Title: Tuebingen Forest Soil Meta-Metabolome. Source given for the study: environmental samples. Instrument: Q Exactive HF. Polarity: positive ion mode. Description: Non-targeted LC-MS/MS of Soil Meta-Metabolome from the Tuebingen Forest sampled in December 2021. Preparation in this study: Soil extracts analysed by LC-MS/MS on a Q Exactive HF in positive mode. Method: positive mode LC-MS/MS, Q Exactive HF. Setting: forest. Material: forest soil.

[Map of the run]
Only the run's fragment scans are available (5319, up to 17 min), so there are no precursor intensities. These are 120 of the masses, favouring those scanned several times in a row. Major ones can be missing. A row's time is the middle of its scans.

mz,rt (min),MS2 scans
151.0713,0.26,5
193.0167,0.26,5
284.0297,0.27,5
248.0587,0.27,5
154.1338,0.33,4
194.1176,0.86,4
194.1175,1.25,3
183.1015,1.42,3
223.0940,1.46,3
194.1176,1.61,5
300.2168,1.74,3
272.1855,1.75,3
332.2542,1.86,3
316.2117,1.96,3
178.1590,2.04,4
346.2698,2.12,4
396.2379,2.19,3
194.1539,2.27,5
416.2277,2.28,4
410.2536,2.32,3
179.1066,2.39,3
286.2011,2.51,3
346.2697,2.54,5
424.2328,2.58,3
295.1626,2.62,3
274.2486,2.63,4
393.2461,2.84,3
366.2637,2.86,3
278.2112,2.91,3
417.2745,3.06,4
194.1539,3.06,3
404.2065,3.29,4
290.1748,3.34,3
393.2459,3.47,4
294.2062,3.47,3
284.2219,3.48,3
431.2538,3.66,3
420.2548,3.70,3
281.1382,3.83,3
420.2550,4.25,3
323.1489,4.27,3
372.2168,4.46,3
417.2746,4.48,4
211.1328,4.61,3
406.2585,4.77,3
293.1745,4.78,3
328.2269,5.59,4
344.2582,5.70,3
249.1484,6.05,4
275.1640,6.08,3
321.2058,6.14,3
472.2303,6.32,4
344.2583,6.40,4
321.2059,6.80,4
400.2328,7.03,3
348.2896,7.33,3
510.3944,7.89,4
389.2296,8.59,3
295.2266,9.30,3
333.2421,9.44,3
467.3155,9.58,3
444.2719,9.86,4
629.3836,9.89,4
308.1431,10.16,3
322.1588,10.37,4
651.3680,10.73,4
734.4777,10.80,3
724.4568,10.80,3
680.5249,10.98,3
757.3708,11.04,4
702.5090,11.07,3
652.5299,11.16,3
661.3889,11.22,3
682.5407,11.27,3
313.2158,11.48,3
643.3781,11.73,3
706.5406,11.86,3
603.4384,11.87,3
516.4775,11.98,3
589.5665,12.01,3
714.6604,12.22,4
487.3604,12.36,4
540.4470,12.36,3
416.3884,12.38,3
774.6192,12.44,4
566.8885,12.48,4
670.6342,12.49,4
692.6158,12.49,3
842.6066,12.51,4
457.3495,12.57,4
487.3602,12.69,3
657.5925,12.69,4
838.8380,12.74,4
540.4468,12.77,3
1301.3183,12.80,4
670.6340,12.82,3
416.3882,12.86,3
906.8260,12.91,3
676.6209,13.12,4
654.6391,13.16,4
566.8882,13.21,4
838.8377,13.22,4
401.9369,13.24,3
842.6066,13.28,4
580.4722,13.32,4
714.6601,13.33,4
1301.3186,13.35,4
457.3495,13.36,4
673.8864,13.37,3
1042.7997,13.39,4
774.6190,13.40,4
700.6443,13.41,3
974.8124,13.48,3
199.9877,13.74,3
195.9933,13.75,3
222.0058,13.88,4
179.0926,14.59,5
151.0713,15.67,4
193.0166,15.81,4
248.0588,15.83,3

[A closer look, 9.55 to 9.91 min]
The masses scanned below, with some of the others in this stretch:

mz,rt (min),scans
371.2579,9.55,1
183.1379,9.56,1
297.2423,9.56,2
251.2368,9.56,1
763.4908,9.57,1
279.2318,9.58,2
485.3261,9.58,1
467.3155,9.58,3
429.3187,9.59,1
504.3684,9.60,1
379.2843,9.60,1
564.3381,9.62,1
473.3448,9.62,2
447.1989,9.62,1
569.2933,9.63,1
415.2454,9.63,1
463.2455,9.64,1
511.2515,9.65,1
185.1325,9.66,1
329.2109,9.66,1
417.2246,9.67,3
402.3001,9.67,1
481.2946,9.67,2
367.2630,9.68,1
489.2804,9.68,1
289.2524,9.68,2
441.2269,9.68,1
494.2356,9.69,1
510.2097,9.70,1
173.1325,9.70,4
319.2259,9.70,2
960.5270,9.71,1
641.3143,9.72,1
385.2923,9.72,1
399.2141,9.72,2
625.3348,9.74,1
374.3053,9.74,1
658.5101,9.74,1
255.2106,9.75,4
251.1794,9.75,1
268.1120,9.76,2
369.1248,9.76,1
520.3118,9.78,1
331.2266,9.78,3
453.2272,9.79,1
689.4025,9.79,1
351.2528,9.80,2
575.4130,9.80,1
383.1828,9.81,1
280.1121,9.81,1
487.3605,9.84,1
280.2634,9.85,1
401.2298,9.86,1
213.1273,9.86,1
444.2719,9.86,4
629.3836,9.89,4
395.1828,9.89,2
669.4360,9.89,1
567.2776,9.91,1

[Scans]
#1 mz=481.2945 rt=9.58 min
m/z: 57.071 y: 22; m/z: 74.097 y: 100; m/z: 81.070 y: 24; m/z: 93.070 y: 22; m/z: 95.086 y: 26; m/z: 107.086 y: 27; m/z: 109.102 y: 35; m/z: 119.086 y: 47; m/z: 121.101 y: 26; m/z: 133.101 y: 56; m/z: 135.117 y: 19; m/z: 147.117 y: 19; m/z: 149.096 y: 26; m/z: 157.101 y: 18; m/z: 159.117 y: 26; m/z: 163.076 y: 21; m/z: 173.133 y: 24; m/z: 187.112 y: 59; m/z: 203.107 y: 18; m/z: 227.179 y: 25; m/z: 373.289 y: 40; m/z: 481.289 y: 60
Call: Fragments with one fitting formula: 157.101 C12H13+, 119.086 C9H11+, 109.102 C8H13+, 107.086 C8H11+, 95.086 C7H11+, 93.070 C7H9+, 81.070 C6H9+.

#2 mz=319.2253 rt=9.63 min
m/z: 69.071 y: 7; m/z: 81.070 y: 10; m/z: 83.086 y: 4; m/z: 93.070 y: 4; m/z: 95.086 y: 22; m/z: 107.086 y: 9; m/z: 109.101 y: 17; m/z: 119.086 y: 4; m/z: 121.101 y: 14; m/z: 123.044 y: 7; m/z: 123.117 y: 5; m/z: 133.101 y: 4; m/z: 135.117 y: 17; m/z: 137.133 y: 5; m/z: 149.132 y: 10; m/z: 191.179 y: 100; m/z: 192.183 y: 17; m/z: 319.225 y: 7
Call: C20H31O3+; most likely C20H30O3 as [M+H]+. No structure assigned. Estimated probability 0.77.
Assigned peaks:
69.071 C5H9+
81.070 C6H9+
83.086 C6H11+
93.070 C7H9+
95.086 C7H11+
107.086 C8H11+
109.101 C8H13+
119.086 C9H11+
123.044 C7H7O2+
137.133 C10H17+
149.132 C11H17+
191.179 C14H23+
319.225 C20H31O3+ precursor
Ranked candidates for C20H30O3 [M+H]+:
0.29 CC1(C)CCCC2(C)C1CCC1(C)OC(C(C=O)=CC=O)CC12
0.06 CC1=CC(=O)OC12CC1C(C)(CCC3C(C)(C)CCCC31C)O2
0.04 Zerumin A, C=C1CCC2C(C)(C)CCCC2(C)C1CC=C(C=O)CC(=O)O
0.04 Coronarin D, C=C1CCC2C(C)(C)CCCC2(C)C1CC=C1CC(O)OC1=O
0.57 not listed

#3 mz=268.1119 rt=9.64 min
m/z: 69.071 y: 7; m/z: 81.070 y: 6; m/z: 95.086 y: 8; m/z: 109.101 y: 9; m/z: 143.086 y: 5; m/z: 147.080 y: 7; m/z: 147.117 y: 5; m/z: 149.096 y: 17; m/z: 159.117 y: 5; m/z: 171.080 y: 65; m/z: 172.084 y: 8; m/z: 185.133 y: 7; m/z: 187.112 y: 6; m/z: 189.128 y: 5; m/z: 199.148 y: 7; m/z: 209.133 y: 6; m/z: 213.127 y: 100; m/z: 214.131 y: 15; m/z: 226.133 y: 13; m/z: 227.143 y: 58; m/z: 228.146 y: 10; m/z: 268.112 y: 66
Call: Fragments with one fitting formula: 147.080 C10H11O+, 143.086 C11H11+, 109.101 C8H13+, 95.086 C7H11+, 81.070 C6H9+.

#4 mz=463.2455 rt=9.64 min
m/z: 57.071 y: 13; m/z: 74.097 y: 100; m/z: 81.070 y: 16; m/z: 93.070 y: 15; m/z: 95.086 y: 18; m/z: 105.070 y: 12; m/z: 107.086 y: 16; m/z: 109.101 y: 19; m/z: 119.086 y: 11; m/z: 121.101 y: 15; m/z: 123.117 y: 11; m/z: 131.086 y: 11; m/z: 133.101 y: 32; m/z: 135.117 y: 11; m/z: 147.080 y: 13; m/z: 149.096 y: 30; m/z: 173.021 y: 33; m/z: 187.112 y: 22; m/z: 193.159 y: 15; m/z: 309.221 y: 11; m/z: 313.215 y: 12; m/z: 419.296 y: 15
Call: Fragments with one fitting formula: 147.080 C10H11O+, 119.086 C9H11+, 109.101 C8H13+, 107.086 C8H11+, 105.070 C8H9+, 95.086 C7H11+, 93.070 C7H9+, 81.070 C6H9+, 74.097 C4H12N+.

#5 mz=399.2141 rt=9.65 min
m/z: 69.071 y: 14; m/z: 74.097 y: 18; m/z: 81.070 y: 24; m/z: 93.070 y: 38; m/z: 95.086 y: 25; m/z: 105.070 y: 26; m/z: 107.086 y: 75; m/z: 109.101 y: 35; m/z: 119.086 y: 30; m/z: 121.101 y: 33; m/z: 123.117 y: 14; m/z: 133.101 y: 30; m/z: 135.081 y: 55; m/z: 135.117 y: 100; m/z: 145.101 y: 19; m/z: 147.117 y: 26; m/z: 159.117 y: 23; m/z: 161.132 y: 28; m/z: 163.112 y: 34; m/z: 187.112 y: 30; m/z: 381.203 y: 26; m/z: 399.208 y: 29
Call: C22H32NaO5+; most likely C22H32O5 as [M+Na]+. No structure assigned. Estimated probability 0.93.
Assigned peaks:
69.071 C5H9+
81.070 C6H9+
93.070 C7H9+
95.086 C7H11+
105.070 C8H9+
107.086 C8H11+
109.101 C8H13+
119.086 C9H11+
135.081 C9H11O+
161.132 C12H17+
163.112 C11H15O+
187.112 C13H15O+

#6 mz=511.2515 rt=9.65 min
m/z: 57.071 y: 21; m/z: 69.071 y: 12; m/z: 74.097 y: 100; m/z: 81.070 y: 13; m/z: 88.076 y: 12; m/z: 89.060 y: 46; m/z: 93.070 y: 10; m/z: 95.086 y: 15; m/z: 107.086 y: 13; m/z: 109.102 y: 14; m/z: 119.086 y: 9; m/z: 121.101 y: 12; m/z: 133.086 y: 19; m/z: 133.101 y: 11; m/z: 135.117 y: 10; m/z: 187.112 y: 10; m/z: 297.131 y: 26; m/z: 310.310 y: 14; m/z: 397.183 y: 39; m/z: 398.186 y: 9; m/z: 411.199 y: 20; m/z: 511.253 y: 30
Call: Best ion formula, uncertain: C22H35N6O8+. This spectrum alone may not be enough to confirm it. Estimated probability 0.55.
Assigned peaks:
57.071 C4H9+
69.071 C5H9+
74.097 C4H12N+
81.070 C6H9+
88.076 C4H10NO+
89.060 C4H9O2+
93.070 C7H9+
95.086 C7H11+
107.086 C8H11+
109.102 C8H13+
119.086 C9H11+
187.112 C13H15O+
397.183 C16H25N6O6+
411.199 C17H27N6O6+
511.253 C22H35N6O8+ precursor

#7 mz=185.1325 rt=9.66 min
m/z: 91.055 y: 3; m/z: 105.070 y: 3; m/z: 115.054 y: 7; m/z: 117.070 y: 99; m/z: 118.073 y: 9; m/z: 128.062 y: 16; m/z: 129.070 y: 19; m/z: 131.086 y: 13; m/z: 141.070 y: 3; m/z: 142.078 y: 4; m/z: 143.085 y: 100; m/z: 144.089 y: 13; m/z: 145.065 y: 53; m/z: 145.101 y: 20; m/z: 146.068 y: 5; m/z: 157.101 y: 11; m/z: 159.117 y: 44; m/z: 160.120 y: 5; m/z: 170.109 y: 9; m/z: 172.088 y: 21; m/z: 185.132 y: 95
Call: Ion formula C14H17+; adduct and structure open. Estimated probability 0.96.
Assigned peaks:
115.054 C9H7+
117.070 C9H9+
128.062 C10H8+•
129.070 C10H9+
143.085 C11H11+
157.101 C12H13+
185.132 C14H17+ precursor

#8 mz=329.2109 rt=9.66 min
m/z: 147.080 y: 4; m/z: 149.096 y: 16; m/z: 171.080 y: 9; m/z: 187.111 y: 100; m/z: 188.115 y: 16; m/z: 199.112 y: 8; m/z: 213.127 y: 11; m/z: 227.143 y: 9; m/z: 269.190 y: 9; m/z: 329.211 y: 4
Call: Tentatively methyl 7-oxodehydroabietate, COC(=O)C1(C)CCCC2(C)c3ccc(C(C)C)cc3C(=O)CC12 or a related isomer (C21H28O3, [M+H]+). Estimated probability 0.51. Class: Prenol lipids.
Assigned peaks:
147.080 C10H11O+
171.080 C12H11O+
187.111 C13H15O+
199.112 C14H15O+
213.127 C15H17O+
227.143 C16H19O+
269.190 C19H25O+
329.211 C21H29O3+ precursor
Ranked candidates for C21H28O3 [M+H]+:
0.31 methyl 7-oxodehydroabietate, COC(=O)C1(C)CCCC2(C)c3ccc(C(C)C)cc3C(=O)CC12
0.10 COC(=O)C1(C)CCCC2(C)c3cc(O)c(C(C)C)cc3C=CC12
0.08 C=C(C)c1cc(O)cc2c1CCC1C(C)(C(=O)OC)CCCC21C
0.51 not listed

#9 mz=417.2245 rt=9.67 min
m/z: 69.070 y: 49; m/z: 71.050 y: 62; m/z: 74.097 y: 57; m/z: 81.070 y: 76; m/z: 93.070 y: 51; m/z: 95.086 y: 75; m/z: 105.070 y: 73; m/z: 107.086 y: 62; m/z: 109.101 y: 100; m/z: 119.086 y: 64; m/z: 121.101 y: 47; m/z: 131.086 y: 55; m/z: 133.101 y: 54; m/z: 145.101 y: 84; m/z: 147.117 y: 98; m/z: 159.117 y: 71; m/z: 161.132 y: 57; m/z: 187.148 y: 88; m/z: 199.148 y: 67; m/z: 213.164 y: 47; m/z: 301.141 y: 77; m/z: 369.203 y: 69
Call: Best ion formula, uncertain: C22H34NaO6+. Estimated probability 0.63.
Assigned peaks:
69.070 C5H9+
71.050 C4H7O+
81.070 C6H9+
93.070 C7H9+
95.086 C7H11+
105.070 C8H9+
107.086 C8H11+
109.101 C8H13+
119.086 C9H11+
161.132 C12H17+
187.148 C14H19+
199.148 C15H19+
213.164 C16H21+
301.141 C16H22NaO4+
369.203 C21H30NaO4+

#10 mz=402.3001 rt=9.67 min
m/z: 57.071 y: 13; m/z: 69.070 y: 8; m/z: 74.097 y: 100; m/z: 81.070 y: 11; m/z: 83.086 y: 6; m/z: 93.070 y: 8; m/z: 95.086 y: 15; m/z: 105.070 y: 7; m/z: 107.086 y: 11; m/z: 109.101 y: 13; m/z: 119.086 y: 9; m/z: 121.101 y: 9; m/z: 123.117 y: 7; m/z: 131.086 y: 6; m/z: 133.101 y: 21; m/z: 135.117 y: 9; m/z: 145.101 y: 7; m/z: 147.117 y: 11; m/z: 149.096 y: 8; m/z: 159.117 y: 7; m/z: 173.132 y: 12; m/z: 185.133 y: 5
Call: Ion formula C25H40NO3+; adduct and structure open. Estimated probability 1.00.
Assigned peaks:
57.071 C4H9+
69.070 C5H9+
81.070 C6H9+
83.086 C6H11+
93.070 C7H9+
95.086 C7H11+
105.070 C8H9+
107.086 C8H11+
109.101 C8H13+
119.086 C9H11+
185.133 C14H17+

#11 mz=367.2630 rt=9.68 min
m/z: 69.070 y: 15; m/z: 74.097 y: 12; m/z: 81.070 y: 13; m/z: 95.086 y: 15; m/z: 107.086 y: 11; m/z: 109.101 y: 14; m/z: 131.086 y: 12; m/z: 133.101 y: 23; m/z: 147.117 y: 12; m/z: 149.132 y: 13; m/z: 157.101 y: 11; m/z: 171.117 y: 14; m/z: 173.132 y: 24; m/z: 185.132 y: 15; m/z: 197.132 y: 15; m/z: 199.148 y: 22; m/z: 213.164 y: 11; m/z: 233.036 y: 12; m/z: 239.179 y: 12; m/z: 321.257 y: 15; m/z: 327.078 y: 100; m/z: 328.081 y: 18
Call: Best ion formula, uncertain: C25H35O2+. Estimated probability 0.81.
Assigned peaks:
69.070 C5H9+
81.070 C6H9+
95.086 C7H11+
107.086 C8H11+
109.101 C8H13+
149.132 C11H17+
157.101 C12H13+
171.117 C13H15+
185.132 C14H17+
197.132 C15H17+
199.148 C15H19+
213.164 C16H21+
239.179 C18H23+
321.257 C24H33+

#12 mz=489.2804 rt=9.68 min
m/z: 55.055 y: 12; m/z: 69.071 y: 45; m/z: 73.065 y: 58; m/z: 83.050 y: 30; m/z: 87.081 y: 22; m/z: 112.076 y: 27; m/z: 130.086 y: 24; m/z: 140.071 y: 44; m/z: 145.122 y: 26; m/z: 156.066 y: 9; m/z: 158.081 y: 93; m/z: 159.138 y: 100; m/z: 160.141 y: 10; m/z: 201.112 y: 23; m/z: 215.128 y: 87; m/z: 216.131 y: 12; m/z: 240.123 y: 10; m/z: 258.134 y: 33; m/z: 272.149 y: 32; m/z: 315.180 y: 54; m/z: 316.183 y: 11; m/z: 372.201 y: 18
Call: C23H41N2O9+; most likely C23H37NO9 as [M+NH4]+. No structure assigned. Estimated probability 0.99. Class: Peptidomimetics.
Assigned peaks:
55.055 C4H7+
69.071 C5H9+
73.065 C4H9O+
83.050 C5H7O+
87.081 C5H11O+
112.076 C6H10NO+
130.086 C6H12NO2+
140.071 C7H10NO2+
145.122 C8H17O2+
156.066 C7H10NO3+
158.081 C7H12NO3+
159.138 C9H19O2+
201.112 C10H17O4+
215.128 C11H19O4+
240.123 C12H18NO4+
258.134 C12H20NO5+
272.149 C13H22NO5+
315.180 C16H27O6+
372.201 C18H30NO7+

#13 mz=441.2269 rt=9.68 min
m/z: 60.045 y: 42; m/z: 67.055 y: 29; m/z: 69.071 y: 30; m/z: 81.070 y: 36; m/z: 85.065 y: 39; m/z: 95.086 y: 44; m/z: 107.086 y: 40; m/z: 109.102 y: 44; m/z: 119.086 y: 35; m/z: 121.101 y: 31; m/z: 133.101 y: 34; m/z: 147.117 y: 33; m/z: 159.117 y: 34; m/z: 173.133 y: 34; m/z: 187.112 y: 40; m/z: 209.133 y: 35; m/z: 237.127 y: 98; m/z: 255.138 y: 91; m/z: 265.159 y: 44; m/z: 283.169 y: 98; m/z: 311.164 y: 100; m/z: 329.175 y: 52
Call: Best ion formula, uncertain: C26H33O6+. Estimated probability 0.55.
Assigned peaks:
67.055 C5H7+
69.071 C5H9+
81.070 C6H9+
85.065 C5H9O+
95.086 C7H11+
107.086 C8H11+
109.102 C8H13+
119.086 C9H11+
187.112 C13H15O+
209.133 C16H17+
255.138 C17H19O2+
265.159 C19H21O+
283.169 C19H23O2+
311.164 C20H23O3+
329.175 C20H25O4+

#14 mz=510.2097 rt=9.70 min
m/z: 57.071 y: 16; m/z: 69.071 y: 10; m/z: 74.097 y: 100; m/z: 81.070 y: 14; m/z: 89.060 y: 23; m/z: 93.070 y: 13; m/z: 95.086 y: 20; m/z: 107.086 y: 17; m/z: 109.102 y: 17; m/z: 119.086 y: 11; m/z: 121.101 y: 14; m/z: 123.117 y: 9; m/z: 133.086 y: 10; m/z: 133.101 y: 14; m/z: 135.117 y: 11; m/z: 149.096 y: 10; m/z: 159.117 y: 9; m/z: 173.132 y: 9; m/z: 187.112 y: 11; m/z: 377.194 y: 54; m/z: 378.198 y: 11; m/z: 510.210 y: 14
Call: Appears at about the same time as scan 12, and the two masses fit one molecule, C23H37NO9, as [M+NH4]+ there and [M+K]+ here. The ion is then C23H37KNO9+.
Assigned peaks:
57.071 C4H9+
69.071 C5H9+
74.097 C4H12N+
81.070 C6H9+
89.060 C4H9O2+
93.070 C7H9+
95.086 C7H11+
107.086 C8H11+
109.102 C8H13+
119.086 C9H11+
187.112 C13H15O+
510.210 C23H37KNO9+ precursor

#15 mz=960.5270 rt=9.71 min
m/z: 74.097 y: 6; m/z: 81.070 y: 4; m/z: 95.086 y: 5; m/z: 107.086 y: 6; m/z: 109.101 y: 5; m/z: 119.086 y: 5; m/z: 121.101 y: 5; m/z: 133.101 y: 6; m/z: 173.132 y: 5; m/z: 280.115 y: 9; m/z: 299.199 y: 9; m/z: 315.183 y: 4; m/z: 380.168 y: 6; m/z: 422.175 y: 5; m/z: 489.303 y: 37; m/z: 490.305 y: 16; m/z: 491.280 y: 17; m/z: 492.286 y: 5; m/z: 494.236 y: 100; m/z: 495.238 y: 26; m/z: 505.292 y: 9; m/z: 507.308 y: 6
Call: C46H78N3O18+; most likely C23H37NO9 as [2M+NH4]+. No structure assigned. Estimated probability 0.89. Class: Peptidomimetics. Another ion of the same compound would help confirm this.
Assigned peaks:
74.097 C4H12N+
81.070 C6H9+
95.086 C7H11+
107.086 C8H11+
109.101 C8H13+
119.086 C9H11+
280.115 C9H18N3O7+
422.175 C28H24NO3+
489.303 C20H45N2O11+
491.280 C31H39O5+
494.236 C20H36N3O11+
505.292 C27H41N2O7+
507.308 C27H43N2O7+

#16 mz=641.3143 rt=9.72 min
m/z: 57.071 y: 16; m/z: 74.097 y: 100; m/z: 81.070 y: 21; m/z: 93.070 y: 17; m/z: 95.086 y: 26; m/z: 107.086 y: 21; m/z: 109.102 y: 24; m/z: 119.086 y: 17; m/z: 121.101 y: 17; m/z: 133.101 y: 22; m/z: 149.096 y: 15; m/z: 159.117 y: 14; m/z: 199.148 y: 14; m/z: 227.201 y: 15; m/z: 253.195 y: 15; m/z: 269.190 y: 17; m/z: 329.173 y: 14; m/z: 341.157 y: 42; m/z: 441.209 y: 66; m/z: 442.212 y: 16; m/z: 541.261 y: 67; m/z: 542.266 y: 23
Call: Fragments with one fitting formula: 119.086 C9H11+, 109.102 C8H13+, 107.086 C8H11+, 95.086 C7H11+, 93.070 C7H9+, 81.070 C6H9+.

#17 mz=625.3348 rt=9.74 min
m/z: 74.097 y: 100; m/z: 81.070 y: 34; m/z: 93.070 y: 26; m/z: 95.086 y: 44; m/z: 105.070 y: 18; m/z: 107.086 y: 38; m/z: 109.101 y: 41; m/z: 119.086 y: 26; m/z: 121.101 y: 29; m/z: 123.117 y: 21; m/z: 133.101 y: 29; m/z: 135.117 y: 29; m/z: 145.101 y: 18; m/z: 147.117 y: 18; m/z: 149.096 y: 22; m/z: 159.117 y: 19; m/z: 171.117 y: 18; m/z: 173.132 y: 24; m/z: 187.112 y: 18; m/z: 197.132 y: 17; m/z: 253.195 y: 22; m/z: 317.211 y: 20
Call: Fragments with one fitting formula: 119.086 C9H11+, 109.101 C8H13+, 107.086 C8H11+, 105.070 C8H9+, 95.086 C7H11+, 93.070 C7H9+, 81.070 C6H9+, 74.097 C4H12N+.

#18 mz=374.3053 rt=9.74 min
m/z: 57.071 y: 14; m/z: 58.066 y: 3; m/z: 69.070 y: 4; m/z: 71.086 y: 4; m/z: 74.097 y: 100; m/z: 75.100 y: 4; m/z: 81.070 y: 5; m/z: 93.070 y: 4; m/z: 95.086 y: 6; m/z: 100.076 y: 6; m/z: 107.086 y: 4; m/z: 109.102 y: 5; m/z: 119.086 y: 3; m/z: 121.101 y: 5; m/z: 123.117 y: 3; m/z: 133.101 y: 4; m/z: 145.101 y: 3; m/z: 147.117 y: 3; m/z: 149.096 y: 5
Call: Ion formula C24H40NO2+; adduct and structure open. Estimated probability 0.98.
Assigned peaks:
57.071 C4H9+
74.097 C4H12N+
81.070 C6H9+
95.086 C7H11+
100.076 C5H10NO+
107.086 C8H11+
109.102 C8H13+

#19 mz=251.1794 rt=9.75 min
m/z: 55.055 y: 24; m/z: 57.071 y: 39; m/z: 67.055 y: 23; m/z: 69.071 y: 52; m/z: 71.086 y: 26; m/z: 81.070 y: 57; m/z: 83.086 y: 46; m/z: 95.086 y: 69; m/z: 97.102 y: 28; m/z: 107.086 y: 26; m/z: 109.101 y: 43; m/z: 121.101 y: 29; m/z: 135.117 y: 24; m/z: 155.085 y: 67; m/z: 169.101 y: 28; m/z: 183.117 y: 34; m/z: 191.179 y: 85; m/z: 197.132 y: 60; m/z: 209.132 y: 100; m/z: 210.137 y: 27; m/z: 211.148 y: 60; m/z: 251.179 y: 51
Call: Best ion formula, uncertain: C19H23+. Estimated probability 0.77.
Assigned peaks:
55.055 C4H7+
57.071 C4H9+
67.055 C5H7+
69.071 C5H9+
71.086 C5H11+
81.070 C6H9+
83.086 C6H11+
95.086 C7H11+
97.102 C7H13+
107.086 C8H11+
109.101 C8H13+
155.085 C12H11+
169.101 C13H13+
183.117 C14H15+
197.132 C15H17+
209.132 C16H17+
211.148 C16H19+
251.179 C19H23+ precursor

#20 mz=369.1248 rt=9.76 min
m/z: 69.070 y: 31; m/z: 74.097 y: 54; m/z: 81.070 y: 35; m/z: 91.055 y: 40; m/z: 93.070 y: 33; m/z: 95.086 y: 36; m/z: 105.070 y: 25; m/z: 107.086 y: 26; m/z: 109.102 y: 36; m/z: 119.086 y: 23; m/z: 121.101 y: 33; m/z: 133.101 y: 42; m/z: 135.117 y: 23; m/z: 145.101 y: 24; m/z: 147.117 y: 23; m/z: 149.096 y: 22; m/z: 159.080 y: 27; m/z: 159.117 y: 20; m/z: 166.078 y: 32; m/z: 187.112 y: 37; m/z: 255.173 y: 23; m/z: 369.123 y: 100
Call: Fragments with one fitting formula: 159.080 C11H11O+, 119.086 C9H11+, 109.102 C8H13+, 107.086 C8H11+, 105.070 C8H9+, 95.086 C7H11+, 93.070 C7H9+, 91.055 C7H7+, 81.070 C6H9+, 74.097 C4H12N+. Often a marker: 91.055 (benzyl or tropylium); isomers are possible.

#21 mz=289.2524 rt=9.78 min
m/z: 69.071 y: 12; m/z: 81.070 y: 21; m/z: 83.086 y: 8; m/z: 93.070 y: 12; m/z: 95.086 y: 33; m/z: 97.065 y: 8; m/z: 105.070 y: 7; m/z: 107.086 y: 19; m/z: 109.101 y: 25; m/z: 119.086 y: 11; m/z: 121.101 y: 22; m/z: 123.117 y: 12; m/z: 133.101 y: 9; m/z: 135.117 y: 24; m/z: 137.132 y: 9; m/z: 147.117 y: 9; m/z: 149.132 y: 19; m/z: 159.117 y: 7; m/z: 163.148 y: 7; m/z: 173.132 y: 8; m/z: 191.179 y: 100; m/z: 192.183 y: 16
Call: Ion formula C20H33O+; adduct and structure open. Estimated probability 1.00.
Assigned peaks:
69.071 C5H9+
81.070 C6H9+
83.086 C6H11+
93.070 C7H9+
95.086 C7H11+
97.065 C6H9O+
105.070 C8H9+
107.086 C8H11+
109.101 C8H13+
119.086 C9H11+
137.132 C10H17+
149.132 C11H17+
163.148 C12H19+
191.179 C14H23+

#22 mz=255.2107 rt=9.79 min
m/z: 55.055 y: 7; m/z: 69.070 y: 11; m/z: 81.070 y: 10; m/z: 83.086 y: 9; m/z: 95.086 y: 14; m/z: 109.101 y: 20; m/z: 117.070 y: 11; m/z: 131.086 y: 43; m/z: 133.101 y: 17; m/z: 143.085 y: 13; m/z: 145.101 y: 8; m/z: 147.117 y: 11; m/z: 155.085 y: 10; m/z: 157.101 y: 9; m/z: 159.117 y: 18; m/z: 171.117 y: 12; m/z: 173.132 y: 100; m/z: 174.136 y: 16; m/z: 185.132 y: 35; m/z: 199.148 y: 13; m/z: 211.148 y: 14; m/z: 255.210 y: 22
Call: Ion formula C19H27+; adduct and structure open. Estimated probability 1.00.
Assigned peaks:
55.055 C4H7+
69.070 C5H9+
81.070 C6H9+
83.086 C6H11+
95.086 C7H11+
109.101 C8H13+
117.070 C9H9+
143.085 C11H11+
155.085 C12H11+
157.101 C12H13+
171.117 C13H15+
185.132 C14H17+
199.148 C15H19+
211.148 C16H19+
255.210 C19H27+ precursor

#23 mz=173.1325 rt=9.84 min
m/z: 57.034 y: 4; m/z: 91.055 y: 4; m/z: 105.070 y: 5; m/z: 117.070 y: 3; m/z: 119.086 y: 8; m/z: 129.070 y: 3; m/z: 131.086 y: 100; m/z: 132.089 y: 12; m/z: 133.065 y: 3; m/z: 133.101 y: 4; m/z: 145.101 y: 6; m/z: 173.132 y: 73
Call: Ion formula C13H17+; adduct and structure open. Estimated probability 0.97.
Assigned peaks:
91.055 C7H7+
105.070 C8H9+
119.086 C9H11+

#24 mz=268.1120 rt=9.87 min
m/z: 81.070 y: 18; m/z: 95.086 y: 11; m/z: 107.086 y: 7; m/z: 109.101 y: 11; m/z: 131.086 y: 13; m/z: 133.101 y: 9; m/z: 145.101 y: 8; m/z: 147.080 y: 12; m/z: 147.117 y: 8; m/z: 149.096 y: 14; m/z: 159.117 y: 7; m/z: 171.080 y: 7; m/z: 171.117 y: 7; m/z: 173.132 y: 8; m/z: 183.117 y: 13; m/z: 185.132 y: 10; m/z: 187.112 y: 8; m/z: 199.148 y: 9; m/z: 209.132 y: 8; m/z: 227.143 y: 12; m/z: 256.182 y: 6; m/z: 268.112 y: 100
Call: Fragments with one fitting formula: 147.080 C10H11O+, 109.101 C8H13+, 107.086 C8H11+, 95.086 C7H11+, 81.070 C6H9+.

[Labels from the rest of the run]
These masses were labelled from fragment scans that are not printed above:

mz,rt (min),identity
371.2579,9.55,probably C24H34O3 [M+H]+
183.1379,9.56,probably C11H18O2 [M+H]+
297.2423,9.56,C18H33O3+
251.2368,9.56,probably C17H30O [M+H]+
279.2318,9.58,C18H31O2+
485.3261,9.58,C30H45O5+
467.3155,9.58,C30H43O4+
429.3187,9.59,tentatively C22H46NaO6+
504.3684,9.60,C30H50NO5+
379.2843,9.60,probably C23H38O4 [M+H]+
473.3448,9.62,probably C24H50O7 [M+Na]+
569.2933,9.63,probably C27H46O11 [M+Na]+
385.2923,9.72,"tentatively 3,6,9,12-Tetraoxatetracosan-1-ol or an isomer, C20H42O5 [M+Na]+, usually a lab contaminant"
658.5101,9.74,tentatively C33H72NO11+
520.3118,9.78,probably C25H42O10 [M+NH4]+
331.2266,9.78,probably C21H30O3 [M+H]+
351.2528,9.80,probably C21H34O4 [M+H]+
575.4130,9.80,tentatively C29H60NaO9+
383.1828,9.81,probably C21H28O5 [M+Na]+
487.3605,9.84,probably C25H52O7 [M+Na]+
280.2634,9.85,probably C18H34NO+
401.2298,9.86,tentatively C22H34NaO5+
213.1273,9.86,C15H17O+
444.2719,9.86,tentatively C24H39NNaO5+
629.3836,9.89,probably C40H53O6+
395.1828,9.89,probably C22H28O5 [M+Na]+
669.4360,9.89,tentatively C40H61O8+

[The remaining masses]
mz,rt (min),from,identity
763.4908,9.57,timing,probably [2M+Na]+ of the molecule that gives 371.2579 (C24H34O3)
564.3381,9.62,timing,probably [M+NH4]+ of the molecule that gives 569.2933 (C27H46O11)
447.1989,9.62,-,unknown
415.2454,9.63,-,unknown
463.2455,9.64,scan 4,unknown
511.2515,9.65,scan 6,tentatively C22H35N6O8+
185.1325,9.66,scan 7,C14H17+
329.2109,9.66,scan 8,"tentatively methyl 7-oxodehydroabietate or an isomer, C21H28O3 [M+H]+"
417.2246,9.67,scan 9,tentatively C22H34NaO6+
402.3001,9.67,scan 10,C25H40NO3+
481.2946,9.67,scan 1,unknown
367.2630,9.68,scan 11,tentatively C25H35O2+
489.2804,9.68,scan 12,probably C23H37NO9 [M+NH4]+
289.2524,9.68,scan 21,C20H33O+
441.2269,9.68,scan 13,tentatively C26H33O6+
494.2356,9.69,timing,probably [M+Na]+ of the molecule that gives 489.2804 (C23H37NO9)
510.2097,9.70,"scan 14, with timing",probably [M+K]+ of the molecule that gives 489.2804 (C23H37NO9)
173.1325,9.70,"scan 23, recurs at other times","C13H17+ (perhaps background, or a peak's tail)"
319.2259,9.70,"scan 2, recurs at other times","probably C20H30O3 [M+H]+ (perhaps background, or a peak's tail)"
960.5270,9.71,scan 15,probably C23H37NO9 [2M+NH4]+
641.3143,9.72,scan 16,unknown
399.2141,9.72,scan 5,probably C22H32O5 [M+Na]+
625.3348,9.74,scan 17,unknown
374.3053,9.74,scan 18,C24H40NO2+
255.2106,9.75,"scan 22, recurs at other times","C19H27+ (perhaps background, or a peak's tail)"
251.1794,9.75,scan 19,tentatively C19H23+
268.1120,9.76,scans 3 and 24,unknown
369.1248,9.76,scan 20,unknown
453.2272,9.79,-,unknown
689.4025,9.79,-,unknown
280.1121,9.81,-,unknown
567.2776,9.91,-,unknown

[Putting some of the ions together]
- At 9.55 min, 2 masses probably come from one molecule, C24H34O3: 371.2579 [M+H]+ and 763.4908 [2M+Na]+.
- At 9.63 min, 2 masses probably come from one molecule, C27H46O11: 569.2933 [M+Na]+ and 564.3381 [M+NH4]+.
- At 9.68 min, 3 masses probably come from one molecule, C23H37NO9: 489.2804 [M+NH4]+, 494.2356 [M+Na]+ and 510.2097 [M+K]+.